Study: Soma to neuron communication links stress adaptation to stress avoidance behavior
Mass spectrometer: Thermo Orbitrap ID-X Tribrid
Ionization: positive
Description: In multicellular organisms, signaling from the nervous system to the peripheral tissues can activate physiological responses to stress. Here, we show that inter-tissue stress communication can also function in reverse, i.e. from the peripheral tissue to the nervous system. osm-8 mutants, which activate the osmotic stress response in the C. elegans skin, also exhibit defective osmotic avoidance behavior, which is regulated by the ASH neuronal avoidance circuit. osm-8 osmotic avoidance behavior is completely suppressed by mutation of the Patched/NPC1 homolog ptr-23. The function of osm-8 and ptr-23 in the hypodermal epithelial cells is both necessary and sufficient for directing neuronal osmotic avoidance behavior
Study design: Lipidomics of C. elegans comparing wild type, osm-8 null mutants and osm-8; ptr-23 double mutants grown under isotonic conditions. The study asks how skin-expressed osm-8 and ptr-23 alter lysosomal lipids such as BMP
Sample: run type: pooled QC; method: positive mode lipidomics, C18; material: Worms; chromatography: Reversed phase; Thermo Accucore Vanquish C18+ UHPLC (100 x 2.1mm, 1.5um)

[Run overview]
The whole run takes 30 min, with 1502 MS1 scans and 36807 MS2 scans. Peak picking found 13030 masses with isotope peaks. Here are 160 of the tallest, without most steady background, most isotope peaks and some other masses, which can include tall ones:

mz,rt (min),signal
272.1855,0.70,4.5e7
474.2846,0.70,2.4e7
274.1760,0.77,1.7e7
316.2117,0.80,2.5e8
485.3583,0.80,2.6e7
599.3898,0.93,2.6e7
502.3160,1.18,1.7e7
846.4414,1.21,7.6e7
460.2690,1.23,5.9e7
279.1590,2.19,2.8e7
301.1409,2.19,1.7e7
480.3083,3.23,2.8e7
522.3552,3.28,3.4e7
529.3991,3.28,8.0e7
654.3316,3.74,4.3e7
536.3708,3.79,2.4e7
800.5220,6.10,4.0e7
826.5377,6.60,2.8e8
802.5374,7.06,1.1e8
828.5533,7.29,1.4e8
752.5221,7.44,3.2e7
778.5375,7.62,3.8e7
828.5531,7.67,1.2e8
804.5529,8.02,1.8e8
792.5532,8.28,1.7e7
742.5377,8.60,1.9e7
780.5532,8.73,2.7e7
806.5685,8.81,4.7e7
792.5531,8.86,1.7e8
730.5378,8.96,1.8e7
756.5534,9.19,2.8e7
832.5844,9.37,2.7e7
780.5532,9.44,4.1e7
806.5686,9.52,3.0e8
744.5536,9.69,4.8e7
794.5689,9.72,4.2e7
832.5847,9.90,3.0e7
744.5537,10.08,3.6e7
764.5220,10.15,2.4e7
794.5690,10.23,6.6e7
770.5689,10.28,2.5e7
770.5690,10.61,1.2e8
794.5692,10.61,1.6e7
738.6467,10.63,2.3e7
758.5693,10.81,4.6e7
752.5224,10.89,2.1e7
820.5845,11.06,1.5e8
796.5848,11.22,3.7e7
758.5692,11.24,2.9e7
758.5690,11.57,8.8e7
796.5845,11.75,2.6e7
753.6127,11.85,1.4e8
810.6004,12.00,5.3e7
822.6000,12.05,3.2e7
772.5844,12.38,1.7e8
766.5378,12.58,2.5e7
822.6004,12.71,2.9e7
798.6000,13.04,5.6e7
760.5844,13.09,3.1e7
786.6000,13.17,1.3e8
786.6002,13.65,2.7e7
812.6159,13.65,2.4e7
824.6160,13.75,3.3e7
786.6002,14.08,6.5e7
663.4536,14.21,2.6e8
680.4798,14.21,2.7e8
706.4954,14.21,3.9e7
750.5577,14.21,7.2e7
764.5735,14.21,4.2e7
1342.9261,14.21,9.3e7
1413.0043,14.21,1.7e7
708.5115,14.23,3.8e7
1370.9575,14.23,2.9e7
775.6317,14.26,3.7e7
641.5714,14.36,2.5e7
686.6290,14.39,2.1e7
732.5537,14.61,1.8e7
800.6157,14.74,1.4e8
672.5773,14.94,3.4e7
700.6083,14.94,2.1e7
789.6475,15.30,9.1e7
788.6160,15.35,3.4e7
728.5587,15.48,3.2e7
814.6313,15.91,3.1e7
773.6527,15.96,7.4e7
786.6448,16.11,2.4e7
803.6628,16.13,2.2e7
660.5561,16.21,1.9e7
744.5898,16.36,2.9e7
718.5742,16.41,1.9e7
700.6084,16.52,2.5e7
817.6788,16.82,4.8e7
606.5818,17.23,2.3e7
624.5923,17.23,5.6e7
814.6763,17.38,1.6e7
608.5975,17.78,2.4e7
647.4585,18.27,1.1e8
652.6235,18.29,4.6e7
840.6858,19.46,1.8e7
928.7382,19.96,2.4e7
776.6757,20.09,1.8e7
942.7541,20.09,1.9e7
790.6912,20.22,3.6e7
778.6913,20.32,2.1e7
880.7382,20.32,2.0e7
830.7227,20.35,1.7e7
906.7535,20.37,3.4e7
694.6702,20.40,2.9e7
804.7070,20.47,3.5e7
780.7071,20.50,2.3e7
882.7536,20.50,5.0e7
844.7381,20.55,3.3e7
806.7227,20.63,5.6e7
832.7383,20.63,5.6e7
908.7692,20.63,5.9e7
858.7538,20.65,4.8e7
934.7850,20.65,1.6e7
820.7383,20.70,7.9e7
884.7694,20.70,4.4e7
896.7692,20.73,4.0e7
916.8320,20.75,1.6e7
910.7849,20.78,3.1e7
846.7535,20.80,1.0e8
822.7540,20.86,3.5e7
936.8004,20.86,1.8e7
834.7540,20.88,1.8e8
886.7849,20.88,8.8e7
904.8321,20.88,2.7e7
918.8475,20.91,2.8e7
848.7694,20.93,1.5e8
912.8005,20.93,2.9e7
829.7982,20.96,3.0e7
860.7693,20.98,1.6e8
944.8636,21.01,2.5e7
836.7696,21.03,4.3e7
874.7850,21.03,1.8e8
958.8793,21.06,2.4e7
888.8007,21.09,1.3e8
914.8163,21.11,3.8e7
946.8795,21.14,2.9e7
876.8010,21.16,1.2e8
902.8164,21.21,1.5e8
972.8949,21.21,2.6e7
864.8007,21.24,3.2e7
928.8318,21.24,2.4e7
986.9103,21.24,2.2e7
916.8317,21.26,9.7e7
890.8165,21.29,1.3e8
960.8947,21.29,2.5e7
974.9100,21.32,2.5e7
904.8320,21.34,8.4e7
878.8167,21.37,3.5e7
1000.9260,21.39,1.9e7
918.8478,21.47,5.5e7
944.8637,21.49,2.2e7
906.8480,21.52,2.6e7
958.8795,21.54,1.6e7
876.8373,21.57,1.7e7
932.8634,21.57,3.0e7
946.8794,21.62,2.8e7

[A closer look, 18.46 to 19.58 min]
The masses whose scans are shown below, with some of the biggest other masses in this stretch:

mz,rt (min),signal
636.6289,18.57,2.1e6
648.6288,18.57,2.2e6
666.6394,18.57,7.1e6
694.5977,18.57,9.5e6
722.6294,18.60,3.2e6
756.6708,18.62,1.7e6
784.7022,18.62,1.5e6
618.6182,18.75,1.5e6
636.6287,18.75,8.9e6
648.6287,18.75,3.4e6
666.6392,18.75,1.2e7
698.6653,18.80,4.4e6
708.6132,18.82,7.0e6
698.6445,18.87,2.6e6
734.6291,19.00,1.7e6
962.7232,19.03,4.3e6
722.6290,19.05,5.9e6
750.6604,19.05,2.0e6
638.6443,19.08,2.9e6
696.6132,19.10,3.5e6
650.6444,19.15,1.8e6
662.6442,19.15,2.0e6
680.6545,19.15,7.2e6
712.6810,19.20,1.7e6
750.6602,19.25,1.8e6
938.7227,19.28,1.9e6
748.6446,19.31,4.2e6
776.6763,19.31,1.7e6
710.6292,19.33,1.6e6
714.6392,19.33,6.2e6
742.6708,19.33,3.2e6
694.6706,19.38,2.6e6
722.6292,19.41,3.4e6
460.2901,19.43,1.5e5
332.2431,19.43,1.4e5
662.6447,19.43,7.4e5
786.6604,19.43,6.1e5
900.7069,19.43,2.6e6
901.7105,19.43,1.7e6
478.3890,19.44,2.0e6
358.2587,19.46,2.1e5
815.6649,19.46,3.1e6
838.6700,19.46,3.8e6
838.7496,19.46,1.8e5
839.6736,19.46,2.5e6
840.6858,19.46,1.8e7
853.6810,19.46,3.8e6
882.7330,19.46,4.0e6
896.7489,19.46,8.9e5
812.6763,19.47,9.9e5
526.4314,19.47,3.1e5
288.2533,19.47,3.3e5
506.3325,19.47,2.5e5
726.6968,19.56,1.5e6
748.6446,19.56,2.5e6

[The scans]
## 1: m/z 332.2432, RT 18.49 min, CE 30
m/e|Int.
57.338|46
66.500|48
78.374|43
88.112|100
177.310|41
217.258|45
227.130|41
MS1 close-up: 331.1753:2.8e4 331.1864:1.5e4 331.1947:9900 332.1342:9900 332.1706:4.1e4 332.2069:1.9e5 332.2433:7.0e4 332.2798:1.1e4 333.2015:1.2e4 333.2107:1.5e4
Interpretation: Best ion formula, uncertain: C17H34NO5+. This scan alone may not settle the call. Much of the strong signal is not assigned to this ion. The spectrum may be mixed.

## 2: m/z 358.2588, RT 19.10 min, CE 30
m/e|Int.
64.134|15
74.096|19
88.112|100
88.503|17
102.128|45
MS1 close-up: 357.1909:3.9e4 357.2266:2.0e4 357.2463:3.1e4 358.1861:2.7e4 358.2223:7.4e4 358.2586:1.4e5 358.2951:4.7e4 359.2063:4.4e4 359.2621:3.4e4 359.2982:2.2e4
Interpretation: Best ion formula, uncertain: C19H36NO5+. The spectrum may be mixed.
Annotated peaks: 74.096 C4H12N+; 88.112 C5H14N+; 102.128 C6H16N+

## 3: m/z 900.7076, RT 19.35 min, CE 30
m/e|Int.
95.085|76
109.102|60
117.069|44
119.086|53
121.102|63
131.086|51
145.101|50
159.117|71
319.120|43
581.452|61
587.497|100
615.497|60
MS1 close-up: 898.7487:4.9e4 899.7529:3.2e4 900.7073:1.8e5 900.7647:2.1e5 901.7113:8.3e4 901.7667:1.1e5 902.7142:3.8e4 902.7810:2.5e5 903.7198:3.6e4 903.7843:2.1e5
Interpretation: Best ion formula, uncertain: C58H94NO6+. The spectrum may be mixed.
Annotated peaks: 95.085 C7H11+; 109.102 C8H13+; 117.069 C9H9+; 119.086 C9H11+; 121.102 C9H13+; 131.086 C10H11+; 145.101 C11H13+; 159.117 C12H15+; 319.120 C20H17NO3+•; 615.497 C39H67O5+

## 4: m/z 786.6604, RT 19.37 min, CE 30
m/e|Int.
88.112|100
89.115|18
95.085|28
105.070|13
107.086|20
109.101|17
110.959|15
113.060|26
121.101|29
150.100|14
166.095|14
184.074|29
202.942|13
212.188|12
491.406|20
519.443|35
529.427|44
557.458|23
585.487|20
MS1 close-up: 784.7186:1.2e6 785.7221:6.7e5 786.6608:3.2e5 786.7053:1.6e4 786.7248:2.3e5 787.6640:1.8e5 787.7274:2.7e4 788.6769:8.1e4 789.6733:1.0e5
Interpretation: Best ion formula, uncertain: C49H88NO6+.
Annotated peaks: 95.085 C7H11+; 105.070 C8H9+; 107.086 C8H11+; 109.101 C8H13+; 113.060 C6H9O2+; 121.101 C9H13+; 585.487 C38H65O4+

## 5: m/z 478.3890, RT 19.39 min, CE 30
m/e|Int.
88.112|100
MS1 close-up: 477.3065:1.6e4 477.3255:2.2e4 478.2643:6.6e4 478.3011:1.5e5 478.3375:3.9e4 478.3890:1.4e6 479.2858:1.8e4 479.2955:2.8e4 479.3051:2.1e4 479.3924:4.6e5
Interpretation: Best ion formula, uncertain: C29H52NO4+.
Annotated peaks: 88.112 C5H14N+

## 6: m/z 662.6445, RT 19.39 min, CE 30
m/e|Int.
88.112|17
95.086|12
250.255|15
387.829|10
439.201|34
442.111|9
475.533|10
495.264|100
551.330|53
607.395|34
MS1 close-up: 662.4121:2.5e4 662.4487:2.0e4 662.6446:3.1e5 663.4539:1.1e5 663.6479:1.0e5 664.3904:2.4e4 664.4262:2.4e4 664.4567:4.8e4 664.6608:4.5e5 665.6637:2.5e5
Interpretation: The ion is C43H84NO3+. This scan alone may not settle the call. Much of the strong signal is not assigned to this ion.

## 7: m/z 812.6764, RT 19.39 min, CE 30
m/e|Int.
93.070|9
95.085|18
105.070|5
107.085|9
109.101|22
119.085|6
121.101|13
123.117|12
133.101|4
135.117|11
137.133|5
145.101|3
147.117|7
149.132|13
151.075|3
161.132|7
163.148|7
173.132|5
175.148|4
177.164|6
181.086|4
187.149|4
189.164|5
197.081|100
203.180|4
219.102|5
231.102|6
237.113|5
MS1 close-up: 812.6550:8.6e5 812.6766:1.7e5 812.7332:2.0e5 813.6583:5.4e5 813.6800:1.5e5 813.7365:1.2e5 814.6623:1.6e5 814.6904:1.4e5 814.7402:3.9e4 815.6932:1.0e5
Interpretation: C51H90NO6+; most likely C51H86O6 as [M+NH4]+. No structure assigned.
Annotated peaks: 93.070 C7H9+; 95.085 C7H11+; 105.070 C8H9+; 107.085 C8H11+; 109.101 C8H13+; 119.085 C9H11+; 121.101 C9H13+; 123.117 C9H15+; 133.101 C10H13+; 135.117 C10H15+; 137.133 C10H17+; 147.117 C11H15+; 149.132 C11H17+; 161.132 C12H17+; 163.148 C12H19+; 173.132 C13H17+; 175.148 C13H19+; 177.164 C13H21+; 181.086 C10H13O3+; 189.164 C14H21+; 197.081 C10H13O4+; 219.102 C13H15O3+

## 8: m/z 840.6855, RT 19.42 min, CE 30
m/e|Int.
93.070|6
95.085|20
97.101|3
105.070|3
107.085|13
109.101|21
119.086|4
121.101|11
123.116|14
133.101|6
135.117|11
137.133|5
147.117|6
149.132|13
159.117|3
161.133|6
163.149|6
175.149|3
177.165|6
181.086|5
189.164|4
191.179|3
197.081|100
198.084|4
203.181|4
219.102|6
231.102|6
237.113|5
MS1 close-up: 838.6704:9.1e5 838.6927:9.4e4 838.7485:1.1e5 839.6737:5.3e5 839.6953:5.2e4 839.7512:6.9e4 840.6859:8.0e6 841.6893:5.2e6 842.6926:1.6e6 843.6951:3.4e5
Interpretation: By mass alone: 149.132 C11H17+, 135.117 C10H15+, 123.116 C9H15+, 121.101 C9H13+, 109.101 C8H13+, 107.085 C8H11+, 95.085 C7H11+, 93.070 C7H9+.

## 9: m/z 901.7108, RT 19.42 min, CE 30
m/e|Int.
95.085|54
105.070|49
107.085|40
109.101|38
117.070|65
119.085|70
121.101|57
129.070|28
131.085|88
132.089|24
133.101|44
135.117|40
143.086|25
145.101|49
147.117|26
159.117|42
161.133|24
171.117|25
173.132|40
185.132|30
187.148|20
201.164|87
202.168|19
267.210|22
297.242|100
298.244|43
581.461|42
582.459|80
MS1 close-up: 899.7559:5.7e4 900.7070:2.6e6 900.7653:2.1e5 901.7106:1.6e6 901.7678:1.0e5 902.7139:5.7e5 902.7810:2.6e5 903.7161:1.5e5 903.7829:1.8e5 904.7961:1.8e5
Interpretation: Best ion formula, uncertain: C58H94NO6+.

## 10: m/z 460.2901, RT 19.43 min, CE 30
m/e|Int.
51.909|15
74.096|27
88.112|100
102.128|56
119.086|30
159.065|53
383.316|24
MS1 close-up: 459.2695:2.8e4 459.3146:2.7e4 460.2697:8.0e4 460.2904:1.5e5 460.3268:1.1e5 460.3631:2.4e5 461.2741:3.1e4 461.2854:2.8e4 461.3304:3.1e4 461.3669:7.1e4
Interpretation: Ranked ion formulas (unconfirmed): C23H42NO8+ 0.81. Assuming C23H42NO8+: fragments: 159.065 C7H11O4+, 119.086 C9H11+. The spectrum may be mixed.

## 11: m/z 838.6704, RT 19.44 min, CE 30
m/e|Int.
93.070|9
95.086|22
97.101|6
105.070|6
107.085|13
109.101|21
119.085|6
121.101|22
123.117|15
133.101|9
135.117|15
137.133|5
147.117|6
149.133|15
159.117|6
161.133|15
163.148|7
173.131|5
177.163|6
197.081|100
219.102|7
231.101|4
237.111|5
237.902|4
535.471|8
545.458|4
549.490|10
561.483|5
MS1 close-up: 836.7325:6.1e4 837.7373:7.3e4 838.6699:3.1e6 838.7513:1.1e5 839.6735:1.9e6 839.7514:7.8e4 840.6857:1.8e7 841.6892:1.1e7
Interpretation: By mass alone: 163.148 C12H19+, 161.133 C12H17+, 123.117 C9H15+, 121.101 C9H13+, 119.085 C9H11+, 109.101 C8H13+, 107.085 C8H11+, 105.070 C8H9+, 97.101 C7H13+, 95.086 C7H11+, 93.070 C7H9+.

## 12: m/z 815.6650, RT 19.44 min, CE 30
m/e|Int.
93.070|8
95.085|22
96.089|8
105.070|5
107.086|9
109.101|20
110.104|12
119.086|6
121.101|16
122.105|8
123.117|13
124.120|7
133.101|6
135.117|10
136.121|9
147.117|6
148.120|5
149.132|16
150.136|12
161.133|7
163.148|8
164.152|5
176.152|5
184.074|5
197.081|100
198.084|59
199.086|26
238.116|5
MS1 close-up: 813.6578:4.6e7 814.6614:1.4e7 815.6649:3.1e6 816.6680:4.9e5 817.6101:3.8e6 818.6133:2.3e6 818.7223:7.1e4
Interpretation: By mass alone: 161.133 C12H17+, 149.132 C11H17+, 147.117 C11H15+, 135.117 C10H15+, 133.101 C10H13+, 121.101 C9H13+, 109.101 C8H13+, 107.086 C8H11+, 95.085 C7H11+, 93.070 C7H9+.

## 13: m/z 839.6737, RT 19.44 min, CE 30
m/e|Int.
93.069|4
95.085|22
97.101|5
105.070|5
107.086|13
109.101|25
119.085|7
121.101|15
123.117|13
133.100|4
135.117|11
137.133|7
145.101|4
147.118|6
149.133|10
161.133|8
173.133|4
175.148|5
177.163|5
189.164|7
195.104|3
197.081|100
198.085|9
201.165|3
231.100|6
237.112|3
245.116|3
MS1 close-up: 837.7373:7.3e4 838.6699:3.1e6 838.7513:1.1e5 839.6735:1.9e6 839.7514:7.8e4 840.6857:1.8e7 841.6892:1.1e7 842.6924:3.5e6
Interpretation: By mass alone: 149.133 C11H17+, 123.117 C9H15+, 119.085 C9H11+, 109.101 C8H13+, 107.086 C8H11+, 95.085 C7H11+.

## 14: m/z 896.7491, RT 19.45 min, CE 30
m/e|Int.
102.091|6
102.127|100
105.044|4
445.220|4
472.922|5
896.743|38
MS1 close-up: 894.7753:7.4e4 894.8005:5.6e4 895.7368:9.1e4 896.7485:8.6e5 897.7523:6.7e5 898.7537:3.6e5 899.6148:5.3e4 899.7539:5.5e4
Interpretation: By mass alone: 102.127 C6H16N+, 102.091 C5H12NO+.

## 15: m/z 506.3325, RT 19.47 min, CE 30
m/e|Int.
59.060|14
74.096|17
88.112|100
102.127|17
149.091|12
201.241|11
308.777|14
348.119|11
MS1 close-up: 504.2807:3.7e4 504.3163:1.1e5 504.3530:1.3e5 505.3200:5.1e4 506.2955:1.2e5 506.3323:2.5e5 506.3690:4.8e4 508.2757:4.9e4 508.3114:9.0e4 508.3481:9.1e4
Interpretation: By mass alone: 102.127 C6H16N+, 88.112 C5H14N+, 74.096 C4H12N+, 59.060 C2H7N2+.

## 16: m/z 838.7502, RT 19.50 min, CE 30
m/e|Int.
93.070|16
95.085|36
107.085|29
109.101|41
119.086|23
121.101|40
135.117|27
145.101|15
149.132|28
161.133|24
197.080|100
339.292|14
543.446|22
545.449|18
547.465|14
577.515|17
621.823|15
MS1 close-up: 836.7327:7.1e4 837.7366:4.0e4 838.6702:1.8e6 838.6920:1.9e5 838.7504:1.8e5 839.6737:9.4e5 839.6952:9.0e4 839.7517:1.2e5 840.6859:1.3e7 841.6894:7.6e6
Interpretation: By mass alone: 161.133 C12H17+, 149.132 C11H17+, 145.101 C11H13+, 135.117 C10H15+, 121.101 C9H13+, 119.086 C9H11+, 109.101 C8H13+, 107.085 C8H11+, 95.085 C7H11+, 93.070 C7H9+. The spectrum may be mixed.

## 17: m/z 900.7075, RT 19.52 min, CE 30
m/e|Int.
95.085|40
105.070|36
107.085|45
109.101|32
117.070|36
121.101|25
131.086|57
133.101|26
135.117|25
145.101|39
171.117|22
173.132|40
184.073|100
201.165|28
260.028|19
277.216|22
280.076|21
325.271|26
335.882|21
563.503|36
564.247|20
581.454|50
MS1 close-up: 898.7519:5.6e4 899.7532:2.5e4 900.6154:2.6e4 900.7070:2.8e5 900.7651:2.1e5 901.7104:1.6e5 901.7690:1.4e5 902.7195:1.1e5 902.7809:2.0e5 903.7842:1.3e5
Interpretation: By mass alone: 173.132 C13H17+, 135.117 C10H15+, 133.101 C10H13+, 121.101 C9H13+, 117.070 C9H9+, 109.101 C8H13+, 107.085 C8H11+, 105.070 C8H9+, 95.085 C7H11+.

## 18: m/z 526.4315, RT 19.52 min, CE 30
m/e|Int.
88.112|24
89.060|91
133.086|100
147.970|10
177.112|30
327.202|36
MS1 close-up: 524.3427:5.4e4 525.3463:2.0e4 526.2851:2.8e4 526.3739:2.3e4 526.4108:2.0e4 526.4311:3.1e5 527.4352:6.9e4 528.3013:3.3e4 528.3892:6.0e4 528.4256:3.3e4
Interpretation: The ion is C27H60NO8+.

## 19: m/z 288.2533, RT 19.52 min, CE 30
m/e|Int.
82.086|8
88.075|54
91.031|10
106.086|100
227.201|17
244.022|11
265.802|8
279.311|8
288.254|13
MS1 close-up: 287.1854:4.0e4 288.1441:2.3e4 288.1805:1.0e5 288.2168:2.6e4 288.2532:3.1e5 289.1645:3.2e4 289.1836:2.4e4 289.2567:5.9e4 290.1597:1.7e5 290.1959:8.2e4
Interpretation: Lauryl diethanolamide, CCCCCCCCCCCC(=O)N(CCO)CCO or a close isomer (C16H33NO3, [M+H]+).
Possible structures for C16H33NO3 [M+H]+ (probability): Lauryl diethanolamide, CCCCCCCCCCCC(=O)N(CCO)CCO 0.16; none of these 0.84
Annotated peaks: 88.075 C4H10NO+; 106.086 C4H12NO2+ (C12H22O lost); 227.201 C14H27O2+ (C2H7NO lost); 288.254 C16H34NO3+ precursor

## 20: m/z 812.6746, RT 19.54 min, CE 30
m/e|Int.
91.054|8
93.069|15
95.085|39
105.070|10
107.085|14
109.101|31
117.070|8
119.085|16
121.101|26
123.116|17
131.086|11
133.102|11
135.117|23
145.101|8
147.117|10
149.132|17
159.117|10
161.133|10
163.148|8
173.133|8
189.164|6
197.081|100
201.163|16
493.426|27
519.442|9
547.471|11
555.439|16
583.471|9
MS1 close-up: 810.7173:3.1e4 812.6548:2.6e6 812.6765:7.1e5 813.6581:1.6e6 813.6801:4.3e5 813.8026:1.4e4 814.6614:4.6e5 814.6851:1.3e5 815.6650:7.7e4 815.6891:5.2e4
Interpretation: The ion is C51H90NO6+. Likely class: Glycerolipids.
Annotated peaks: 91.054 C7H7+; 93.069 C7H9+; 95.085 C7H11+; 105.070 C8H9+; 107.085 C8H11+; 109.101 C8H13+; 117.070 C9H9+; 119.085 C9H11+; 121.101 C9H13+; 123.116 C9H15+; 131.086 C10H11+; 133.102 C10H13+; 135.117 C10H15+; 145.101 C11H13+; 147.117 C11H15+; 149.132 C11H17+; 159.117 C12H15+; 163.148 C12H19+; 173.133 C13H17+; 189.164 C14H21+; 197.081 C10H13O4+; 201.163 C15H21+; 493.426 C34H55NO+•; 547.471 C35H63O4+; 555.439 C36H59O4+; 583.471 C38H63O4+

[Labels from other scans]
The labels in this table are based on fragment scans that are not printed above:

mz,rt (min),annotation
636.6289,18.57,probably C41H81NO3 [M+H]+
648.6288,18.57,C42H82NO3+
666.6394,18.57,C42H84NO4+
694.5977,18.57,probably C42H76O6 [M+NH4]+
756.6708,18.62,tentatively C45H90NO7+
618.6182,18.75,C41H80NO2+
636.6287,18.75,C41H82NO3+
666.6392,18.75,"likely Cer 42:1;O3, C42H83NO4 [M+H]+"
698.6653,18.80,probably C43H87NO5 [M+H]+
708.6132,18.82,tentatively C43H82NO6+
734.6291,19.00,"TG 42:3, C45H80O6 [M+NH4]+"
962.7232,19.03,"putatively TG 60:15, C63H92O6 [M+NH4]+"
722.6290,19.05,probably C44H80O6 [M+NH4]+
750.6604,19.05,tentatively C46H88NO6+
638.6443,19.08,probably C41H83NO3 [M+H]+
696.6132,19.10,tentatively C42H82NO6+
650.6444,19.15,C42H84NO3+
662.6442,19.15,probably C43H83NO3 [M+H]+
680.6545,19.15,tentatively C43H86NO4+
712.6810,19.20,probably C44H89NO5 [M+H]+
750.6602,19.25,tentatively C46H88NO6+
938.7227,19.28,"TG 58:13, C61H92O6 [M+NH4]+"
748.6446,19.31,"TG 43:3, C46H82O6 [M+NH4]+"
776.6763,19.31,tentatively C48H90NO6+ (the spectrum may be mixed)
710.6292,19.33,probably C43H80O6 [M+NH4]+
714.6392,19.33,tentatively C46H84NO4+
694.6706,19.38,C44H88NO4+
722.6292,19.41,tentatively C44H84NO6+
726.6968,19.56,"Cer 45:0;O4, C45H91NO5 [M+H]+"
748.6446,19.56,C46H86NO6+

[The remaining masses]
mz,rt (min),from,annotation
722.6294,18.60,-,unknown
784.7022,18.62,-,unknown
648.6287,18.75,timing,probably [M+H-H2O]+ of the molecule that gives 666.6392 (likely Cer 42:1;O3)
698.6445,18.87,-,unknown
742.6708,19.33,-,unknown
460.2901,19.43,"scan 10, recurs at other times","unknown (perhaps background, or a peak's tail)"
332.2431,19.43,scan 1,tentatively C17H34NO5+ (the spectrum may be mixed)
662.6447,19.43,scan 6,probably C43H84NO3+ (the spectrum may be mixed)
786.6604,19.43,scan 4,tentatively C49H88NO6+
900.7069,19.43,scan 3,tentatively C58H94NO6+ (the spectrum may be mixed)
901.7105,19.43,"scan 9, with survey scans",probably an isotope peak of 900.7069
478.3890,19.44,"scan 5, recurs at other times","tentatively C29H52NO4+ (perhaps background, or a peak's tail)"
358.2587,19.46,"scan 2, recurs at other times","tentatively C19H36NO5+ (the spectrum may be mixed) (perhaps background, or a peak's tail)"
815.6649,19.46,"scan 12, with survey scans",probably an isotope peak of 812.6548
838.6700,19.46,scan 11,unknown
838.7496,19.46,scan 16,unknown
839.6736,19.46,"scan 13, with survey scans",probably an isotope peak of 838.6700
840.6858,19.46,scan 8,unknown
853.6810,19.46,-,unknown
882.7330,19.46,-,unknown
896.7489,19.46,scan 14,unknown
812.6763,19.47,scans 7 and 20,probably C51H86O6 [M+NH4]+
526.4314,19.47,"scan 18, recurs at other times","C27H60NO8+ (perhaps background, or a peak's tail)"
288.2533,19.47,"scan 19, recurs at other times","Lauryl diethanolamide or an isomer, C16H33NO3 [M+H]+, usually a lab contaminant (perhaps background, or a peak's tail)"
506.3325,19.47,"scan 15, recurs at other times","unknown (perhaps background, or a peak's tail)"

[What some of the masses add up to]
- At 18.75 min, 2 masses probably come from one molecule, likely Cer 42:1;O3 (C42H83NO4): 666.6392 [M+H]+ and 648.6287 [M+H-H2O]+.